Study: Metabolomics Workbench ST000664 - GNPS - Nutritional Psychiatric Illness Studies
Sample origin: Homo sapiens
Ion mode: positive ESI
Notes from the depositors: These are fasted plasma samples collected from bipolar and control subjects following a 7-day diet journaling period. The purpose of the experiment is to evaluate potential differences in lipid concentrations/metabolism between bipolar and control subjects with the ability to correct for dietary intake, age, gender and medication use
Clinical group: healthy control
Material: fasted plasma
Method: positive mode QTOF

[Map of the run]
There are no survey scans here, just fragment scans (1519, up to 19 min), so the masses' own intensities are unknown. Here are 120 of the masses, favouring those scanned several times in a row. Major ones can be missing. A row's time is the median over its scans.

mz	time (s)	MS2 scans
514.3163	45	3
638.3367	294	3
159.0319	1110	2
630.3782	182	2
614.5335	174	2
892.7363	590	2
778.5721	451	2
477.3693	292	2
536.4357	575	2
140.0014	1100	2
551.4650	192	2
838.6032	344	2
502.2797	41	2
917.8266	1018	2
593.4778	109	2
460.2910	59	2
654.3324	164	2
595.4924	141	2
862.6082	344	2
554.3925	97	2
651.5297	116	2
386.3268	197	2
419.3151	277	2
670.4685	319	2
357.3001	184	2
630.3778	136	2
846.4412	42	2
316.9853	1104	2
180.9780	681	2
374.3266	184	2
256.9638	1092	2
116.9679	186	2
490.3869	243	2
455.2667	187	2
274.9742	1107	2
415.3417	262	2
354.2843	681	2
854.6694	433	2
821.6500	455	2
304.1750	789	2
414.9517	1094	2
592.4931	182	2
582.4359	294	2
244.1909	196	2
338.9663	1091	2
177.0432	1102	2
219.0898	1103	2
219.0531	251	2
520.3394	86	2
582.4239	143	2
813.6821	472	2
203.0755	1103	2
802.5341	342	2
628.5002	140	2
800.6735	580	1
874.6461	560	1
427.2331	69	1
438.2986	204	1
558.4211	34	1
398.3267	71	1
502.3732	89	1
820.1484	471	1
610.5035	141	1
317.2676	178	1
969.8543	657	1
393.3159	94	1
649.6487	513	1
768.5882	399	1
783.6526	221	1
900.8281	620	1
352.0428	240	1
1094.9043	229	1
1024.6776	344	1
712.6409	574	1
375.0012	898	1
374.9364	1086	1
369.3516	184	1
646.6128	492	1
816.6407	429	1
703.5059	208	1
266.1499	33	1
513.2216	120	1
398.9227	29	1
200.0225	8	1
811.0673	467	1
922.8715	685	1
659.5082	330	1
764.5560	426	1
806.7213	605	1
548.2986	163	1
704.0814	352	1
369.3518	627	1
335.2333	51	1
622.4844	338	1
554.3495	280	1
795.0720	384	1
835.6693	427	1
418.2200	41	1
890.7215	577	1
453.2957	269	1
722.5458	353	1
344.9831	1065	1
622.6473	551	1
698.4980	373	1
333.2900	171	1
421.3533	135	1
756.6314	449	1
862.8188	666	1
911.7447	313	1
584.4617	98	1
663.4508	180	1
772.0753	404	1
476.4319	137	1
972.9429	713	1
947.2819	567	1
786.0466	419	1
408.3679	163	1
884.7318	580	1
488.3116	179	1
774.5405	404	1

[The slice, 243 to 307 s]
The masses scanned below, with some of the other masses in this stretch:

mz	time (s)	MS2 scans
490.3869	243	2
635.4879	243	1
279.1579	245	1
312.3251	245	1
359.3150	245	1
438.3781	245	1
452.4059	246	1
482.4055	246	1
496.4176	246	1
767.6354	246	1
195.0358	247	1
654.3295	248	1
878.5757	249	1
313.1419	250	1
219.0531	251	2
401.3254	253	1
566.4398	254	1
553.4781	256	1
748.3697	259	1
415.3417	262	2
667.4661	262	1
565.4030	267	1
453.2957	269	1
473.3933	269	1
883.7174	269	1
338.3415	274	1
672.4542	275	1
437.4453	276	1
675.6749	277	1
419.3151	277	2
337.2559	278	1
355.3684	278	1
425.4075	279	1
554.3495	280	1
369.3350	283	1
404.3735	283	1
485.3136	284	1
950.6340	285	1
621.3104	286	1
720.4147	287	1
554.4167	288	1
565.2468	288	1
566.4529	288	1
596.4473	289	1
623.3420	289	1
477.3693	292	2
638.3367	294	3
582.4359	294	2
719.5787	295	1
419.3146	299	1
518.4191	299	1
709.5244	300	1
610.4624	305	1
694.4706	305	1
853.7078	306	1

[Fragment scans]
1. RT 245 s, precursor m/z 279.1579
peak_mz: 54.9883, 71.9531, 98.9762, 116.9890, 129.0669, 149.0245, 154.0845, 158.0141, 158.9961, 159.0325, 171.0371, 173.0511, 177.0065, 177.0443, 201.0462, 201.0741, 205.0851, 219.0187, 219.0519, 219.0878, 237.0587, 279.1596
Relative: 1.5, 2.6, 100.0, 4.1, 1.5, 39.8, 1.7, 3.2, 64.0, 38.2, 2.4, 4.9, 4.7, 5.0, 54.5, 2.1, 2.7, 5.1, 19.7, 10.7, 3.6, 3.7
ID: Likely calcium adduct ion: CaC10H27N2O4+. Confidence 0.73.

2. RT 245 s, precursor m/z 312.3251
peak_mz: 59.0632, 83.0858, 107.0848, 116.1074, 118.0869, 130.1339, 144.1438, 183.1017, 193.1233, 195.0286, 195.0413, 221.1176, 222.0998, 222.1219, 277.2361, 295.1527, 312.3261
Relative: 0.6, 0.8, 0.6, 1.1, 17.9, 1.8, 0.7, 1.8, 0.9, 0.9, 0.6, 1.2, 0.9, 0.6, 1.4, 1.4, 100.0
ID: No annotation.

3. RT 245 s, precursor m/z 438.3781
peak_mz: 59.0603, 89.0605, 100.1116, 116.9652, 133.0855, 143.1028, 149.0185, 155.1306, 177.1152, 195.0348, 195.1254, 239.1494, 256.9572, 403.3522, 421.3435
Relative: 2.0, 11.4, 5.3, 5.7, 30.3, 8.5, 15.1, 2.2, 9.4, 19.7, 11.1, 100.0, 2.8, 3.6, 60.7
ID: Low-mass fragments fit 100.1116 C6H14N+, 89.0605 C4H9O2+.

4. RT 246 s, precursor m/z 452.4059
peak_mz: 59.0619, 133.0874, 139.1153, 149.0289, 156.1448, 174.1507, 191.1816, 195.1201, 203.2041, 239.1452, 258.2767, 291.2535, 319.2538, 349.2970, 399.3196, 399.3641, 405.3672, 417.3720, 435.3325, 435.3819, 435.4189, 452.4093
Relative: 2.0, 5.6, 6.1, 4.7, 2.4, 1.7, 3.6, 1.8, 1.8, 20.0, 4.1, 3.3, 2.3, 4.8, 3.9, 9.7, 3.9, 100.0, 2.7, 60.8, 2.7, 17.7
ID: C28H54NO3+; most likely C28H50O3 as [M+NH4]+. No structure assigned. Confidence 0.75.
Candidates for C28H50O3 [M+NH4]+, with the chance of each:
- 15-(5-nonylfuran-2-yl)pentadecanoic acid, CCCCCCCCCc1ccc(CCCCCCCCCCCCCCC(=O)O)o1 0.40
- other 0.60
Annotated peaks:
- 452.4093 C28H54NO3+ precursor
- 435.3819 C28H51O3+
- 417.3720 C28H49O2+
- 399.3641 C28H47O+

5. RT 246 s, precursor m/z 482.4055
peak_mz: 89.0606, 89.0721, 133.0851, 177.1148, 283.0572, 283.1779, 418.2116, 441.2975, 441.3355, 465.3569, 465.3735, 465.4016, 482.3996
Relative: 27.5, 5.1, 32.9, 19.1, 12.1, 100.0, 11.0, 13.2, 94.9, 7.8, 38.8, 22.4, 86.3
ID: Low-mass fragments fit 89.0721 C3H9N2O+, 89.0606 C4H9O2+. Often a marker: 89.0606 (polyethylene glycol unit); isomers are possible.

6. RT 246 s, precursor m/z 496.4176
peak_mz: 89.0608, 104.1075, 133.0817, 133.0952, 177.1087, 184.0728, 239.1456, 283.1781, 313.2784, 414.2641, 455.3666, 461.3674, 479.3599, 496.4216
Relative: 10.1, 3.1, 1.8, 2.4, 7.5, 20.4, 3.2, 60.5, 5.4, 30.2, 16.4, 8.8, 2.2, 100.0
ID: Low-mass fragments fit 104.1075 C5H14NO+, 89.0608 C4H9O2+. Often a marker: 89.0608 (polyethylene glycol unit); isomers are possible.

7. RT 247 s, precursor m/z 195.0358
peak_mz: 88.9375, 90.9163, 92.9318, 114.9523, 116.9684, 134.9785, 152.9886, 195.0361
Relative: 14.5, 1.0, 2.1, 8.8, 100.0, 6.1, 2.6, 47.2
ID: Likely inorganic or metal-containing ion. Confidence 0.80.

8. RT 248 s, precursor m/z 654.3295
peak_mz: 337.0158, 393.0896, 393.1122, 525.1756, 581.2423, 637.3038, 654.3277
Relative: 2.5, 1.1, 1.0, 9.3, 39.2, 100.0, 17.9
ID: Tentative composition C33H54NO8P2+. Confidence 0.51.
Candidates for C33H50O8P2 [M+NH4]+, with the chance of each:
- CC(C)(C)c1ccc(OP2(=O)OCC3(CO2)COP(=O)(Oc2ccc(C(C)(C)C)cc2C(C)(C)C)OC3)c(C(C)(C)C)c1 0.21
- other 0.79
Annotated peaks:
- 654.3277 C33H54NO8P2+ precursor
- 637.3038 C33H51O8P2+
- 581.2423 C29H43O8P2+

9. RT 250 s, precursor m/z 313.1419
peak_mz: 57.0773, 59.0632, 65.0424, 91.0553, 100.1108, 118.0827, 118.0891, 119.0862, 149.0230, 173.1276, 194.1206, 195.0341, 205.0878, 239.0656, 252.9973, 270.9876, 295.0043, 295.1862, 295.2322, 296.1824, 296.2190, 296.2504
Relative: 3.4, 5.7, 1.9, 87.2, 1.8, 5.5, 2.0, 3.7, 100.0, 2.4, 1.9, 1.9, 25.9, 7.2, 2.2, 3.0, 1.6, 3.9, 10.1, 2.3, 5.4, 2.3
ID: Formula candidates: C19H21O4+, score 0.71. The first would be C19H20O4 as [M+H]+. If C19H21O4+: assigned ions: 205.0878 C12H13O3+, 149.0230 C8H5O3+, 91.0553 C7H7+.

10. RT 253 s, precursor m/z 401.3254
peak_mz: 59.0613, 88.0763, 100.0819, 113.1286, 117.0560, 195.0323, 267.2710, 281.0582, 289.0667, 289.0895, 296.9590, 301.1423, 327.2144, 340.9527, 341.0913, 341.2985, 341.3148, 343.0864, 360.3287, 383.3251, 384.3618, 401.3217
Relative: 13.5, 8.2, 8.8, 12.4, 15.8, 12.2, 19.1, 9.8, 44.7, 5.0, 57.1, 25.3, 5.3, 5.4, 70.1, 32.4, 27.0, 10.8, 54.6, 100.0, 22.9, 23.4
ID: Low-mass fragments fit 88.0763 C4H10NO+, 59.0613 C2H7N2+.

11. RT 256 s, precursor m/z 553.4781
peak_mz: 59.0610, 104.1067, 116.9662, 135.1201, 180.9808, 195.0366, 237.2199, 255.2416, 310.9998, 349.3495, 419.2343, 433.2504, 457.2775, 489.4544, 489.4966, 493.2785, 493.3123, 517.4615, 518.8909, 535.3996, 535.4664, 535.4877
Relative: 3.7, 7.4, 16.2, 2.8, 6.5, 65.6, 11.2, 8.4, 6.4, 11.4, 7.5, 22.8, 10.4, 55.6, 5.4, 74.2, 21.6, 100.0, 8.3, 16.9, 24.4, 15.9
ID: Neutral losses: 2 H2O to 517.4615. Low-mass fragments fit 104.1067 C5H14NO+.

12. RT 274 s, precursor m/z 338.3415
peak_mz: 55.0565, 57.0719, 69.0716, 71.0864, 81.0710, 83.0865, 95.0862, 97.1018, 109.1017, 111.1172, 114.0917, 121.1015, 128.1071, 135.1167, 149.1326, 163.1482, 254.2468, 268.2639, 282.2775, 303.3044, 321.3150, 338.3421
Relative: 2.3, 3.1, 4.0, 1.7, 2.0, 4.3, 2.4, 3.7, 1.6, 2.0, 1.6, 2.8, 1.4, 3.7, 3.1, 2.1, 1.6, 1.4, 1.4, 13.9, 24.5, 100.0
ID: C22H43NO, seen as [M+H]+: FA 22:1 amide. Compound class: fatty acid amide.
Annotated peaks:
- 338.3421 C22H44NO+ precursor
- 321.3150 C22H41O+
- 303.3044 C22H39+
- 268.2639 C17H34NO+
- 254.2468 C16H32NO+
- 163.1482 C12H19+
- 149.1326 C11H17+
- 135.1167 C10H15+
- 128.1071 C7H14NO+
- 121.1015 C9H13+
- 114.0917 C6H12NO+
- 111.1172 C8H15+
- 109.1017 C8H13+
- 97.1018 C7H13+
- 95.0862 C7H11+
- 83.0865 C6H11+
- 81.0710 C6H9+
- 71.0864 C5H11+

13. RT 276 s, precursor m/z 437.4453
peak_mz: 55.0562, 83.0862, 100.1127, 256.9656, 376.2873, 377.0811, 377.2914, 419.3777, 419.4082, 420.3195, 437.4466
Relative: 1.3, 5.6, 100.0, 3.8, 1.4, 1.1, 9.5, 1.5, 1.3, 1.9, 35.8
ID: C28H57N2O+; most likely C28H56N2O as [M+H]+. No structure assigned. Confidence 0.94.
Annotated peaks:
- 437.4466 C28H57N2O+ precursor
- 100.1127 C6H14N+
- 83.0862 C6H11+

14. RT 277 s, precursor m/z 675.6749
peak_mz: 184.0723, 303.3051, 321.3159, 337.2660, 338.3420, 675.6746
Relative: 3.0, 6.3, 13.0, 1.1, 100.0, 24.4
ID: Appears at about the same time as scan 12, and together they fit one molecule, C22H43NO, as [M+H]+ there and [2M+H]+ here. The ion is then C44H87N2O2+.
Annotated peaks:
- 675.6746 C44H87N2O2+ precursor
- 338.3420 C22H44NO+
- 321.3159 C22H41O+
- 303.3051 C22H39+

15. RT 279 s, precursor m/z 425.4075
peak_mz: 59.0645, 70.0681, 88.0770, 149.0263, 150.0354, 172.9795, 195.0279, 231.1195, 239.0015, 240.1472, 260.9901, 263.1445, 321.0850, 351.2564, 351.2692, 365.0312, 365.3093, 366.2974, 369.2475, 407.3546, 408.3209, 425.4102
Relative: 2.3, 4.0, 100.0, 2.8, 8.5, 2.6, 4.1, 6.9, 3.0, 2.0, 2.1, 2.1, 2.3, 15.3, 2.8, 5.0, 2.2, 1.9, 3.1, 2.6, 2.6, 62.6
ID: Formula candidates: C26H53N2O2+, score 0.09. Low-mass fragments fit 88.0770 C4H10NO+.

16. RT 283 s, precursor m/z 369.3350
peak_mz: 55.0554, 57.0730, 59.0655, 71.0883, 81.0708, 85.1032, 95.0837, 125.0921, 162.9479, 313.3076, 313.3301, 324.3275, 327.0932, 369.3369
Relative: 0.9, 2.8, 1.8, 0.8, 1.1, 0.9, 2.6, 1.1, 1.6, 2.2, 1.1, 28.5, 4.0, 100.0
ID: Tentative composition C23H45O3+. Another ion of the same compound would help confirm this.

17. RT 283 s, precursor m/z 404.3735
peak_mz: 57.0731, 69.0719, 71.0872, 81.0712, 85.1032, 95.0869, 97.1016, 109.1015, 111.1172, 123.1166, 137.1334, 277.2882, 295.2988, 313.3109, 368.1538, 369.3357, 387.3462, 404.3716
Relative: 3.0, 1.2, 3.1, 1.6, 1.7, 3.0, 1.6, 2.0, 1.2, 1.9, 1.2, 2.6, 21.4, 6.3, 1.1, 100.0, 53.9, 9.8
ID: A weak lead: MG 20:0, C23H46O4, [M+NH4]+. Confidence 0.52.
Annotated peaks:
- 404.3716 C23H50NO4+ precursor
- 387.3462 C23H47O4+
- 369.3357 C23H45O3+
- 313.3109 C20H41O2+
- 295.2988 C20H39O+

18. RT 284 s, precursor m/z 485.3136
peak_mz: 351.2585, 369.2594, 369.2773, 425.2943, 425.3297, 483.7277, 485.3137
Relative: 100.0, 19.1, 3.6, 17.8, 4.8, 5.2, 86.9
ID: Formula candidates: C23H51O6P2+, score 0.21. Neutral losses: C2H4O2 to 425.2943.

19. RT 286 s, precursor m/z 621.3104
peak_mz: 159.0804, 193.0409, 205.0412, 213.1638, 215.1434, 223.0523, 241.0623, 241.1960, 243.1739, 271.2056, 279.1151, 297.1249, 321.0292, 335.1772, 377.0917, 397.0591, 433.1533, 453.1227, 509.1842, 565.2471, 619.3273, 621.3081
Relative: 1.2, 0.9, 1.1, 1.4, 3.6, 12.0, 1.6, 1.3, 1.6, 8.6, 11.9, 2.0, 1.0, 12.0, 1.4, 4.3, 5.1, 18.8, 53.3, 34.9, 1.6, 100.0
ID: C33H51O7P2+; most likely C33H50O7P2 as [M+H]+. No structure assigned. Confidence 0.95. Likely class: Benzene and substituted derivatives.
Annotated peaks:
- 621.3081 C33H51O7P2+ precursor
- 565.2471 C29H43O7P2+
- 509.1842 C25H35O7P2+
- 453.1227 C21H27O7P2+
- 433.1533 C19H31O7P2+
- 397.0591 C17H19O7P2+
- 271.2056 C19H27O+
- 223.0523 C11H12O3P+
- 215.1434 C15H19O+

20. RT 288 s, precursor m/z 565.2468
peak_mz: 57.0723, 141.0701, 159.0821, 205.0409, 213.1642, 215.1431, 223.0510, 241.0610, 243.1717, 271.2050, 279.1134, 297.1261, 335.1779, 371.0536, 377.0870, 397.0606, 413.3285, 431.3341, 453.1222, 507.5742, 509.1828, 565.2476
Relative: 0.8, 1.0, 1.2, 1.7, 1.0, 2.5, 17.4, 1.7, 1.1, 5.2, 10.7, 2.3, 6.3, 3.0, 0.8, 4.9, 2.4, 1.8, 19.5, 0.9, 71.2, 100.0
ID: Tentative composition C29H43O7P2+. Confidence 0.58.
Annotated peaks:
- 565.2476 C29H43O7P2+ precursor
- 509.1828 C25H35O7P2+
- 453.1222 C21H27O7P2+
- 397.0606 C17H19O7P2+
- 271.2050 C19H27O+

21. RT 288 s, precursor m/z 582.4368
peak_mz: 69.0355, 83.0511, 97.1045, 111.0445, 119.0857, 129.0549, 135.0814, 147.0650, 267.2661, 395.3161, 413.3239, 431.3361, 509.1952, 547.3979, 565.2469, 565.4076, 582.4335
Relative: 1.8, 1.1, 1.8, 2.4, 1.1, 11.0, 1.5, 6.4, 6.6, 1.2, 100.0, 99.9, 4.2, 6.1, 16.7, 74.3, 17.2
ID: Tentative composition C33H60NO7+. Confidence 0.64.
Annotated peaks:
- 582.4335 C33H60NO7+ precursor
- 565.4076 C33H57O7+
- 547.3979 C33H55O6+
- 431.3361 C24H47O6+
- 413.3239 C24H45O5+
- 147.0650 C6H11O4+
- 129.0549 C6H9O3+

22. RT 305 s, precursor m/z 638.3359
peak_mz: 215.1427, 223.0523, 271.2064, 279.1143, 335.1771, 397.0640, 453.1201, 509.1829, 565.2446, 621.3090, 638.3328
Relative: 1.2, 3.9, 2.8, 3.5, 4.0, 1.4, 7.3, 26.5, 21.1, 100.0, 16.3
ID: Tentative composition C33H54NO7P2+. Confidence 0.59.
Candidates for C33H50O7P2 [M+NH4]+, with the chance of each:
- CC(C)(C)c1ccc(OP2OCC3(CO2)COP(=O)(Oc2ccc(C(C)(C)C)cc2C(C)(C)C)OC3)c(C(C)(C)C)c1 0.39
- other 0.61
Annotated peaks:
- 638.3328 C33H54NO7P2+ precursor
- 621.3090 C33H51O7P2+
- 565.2446 C29H43O7P2+
- 509.1829 C25H35O7P2+
- 453.1201 C21H27O7P2+

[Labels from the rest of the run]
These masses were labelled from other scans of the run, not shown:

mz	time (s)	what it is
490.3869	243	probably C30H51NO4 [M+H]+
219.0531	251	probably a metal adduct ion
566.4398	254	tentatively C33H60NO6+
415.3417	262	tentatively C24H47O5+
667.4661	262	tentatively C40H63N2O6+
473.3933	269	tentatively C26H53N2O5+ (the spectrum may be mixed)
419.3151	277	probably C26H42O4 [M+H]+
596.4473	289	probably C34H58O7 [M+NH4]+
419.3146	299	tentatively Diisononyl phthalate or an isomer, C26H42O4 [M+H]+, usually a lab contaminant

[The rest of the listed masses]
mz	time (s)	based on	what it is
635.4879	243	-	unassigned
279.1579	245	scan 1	probably a calcium adduct ion
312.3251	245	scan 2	unassigned
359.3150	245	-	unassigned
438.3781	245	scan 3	unassigned
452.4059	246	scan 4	probably C28H50O3 [M+NH4]+
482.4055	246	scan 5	unassigned
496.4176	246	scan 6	unassigned
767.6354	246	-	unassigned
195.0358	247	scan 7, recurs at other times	probably an inorganic or metal-containing ion (perhaps background, or a peak's tail)
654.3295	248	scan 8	tentatively C33H54NO8P2+
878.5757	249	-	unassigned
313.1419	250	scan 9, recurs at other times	unassigned (perhaps background, or a peak's tail)
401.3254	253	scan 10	unassigned
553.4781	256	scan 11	unassigned
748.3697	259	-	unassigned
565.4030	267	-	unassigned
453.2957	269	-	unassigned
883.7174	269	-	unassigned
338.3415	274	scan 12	putatively FA 22:1 amide, C22H43NO [M+H]+, usually a lab contaminant
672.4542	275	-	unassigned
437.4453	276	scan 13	probably C28H56N2O [M+H]+
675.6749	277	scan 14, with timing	probably [2M+H]+ of the molecule that gives 338.3415 (putatively FA 22:1 amide), usually a lab contaminant
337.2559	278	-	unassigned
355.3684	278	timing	probably [M+NH4]+ of the molecule that gives 338.3415 (putatively FA 22:1 amide), usually a lab contaminant
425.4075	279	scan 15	unassigned
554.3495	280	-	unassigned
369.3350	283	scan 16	tentatively C23H45O3+
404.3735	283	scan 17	tentatively MG 20:0, C23H46O4 [M+NH4]+
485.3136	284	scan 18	unassigned
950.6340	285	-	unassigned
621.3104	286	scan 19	probably C33H50O7P2 [M+H]+
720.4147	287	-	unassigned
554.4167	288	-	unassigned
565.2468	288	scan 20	tentatively C29H43O7P2+
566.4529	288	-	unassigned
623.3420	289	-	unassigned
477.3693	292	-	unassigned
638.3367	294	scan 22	tentatively C33H54NO7P2+
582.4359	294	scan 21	tentatively C33H60NO7+
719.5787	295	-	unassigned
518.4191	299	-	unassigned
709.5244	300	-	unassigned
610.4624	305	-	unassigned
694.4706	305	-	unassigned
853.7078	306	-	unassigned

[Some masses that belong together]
- At 274 s, 3 masses probably come from one molecule, putatively FA 22:1 amide (C22H43NO), usually a lab contaminant: 338.3415 [M+H]+, 355.3684 [M+NH4]+ and 675.6749 [2M+H]+.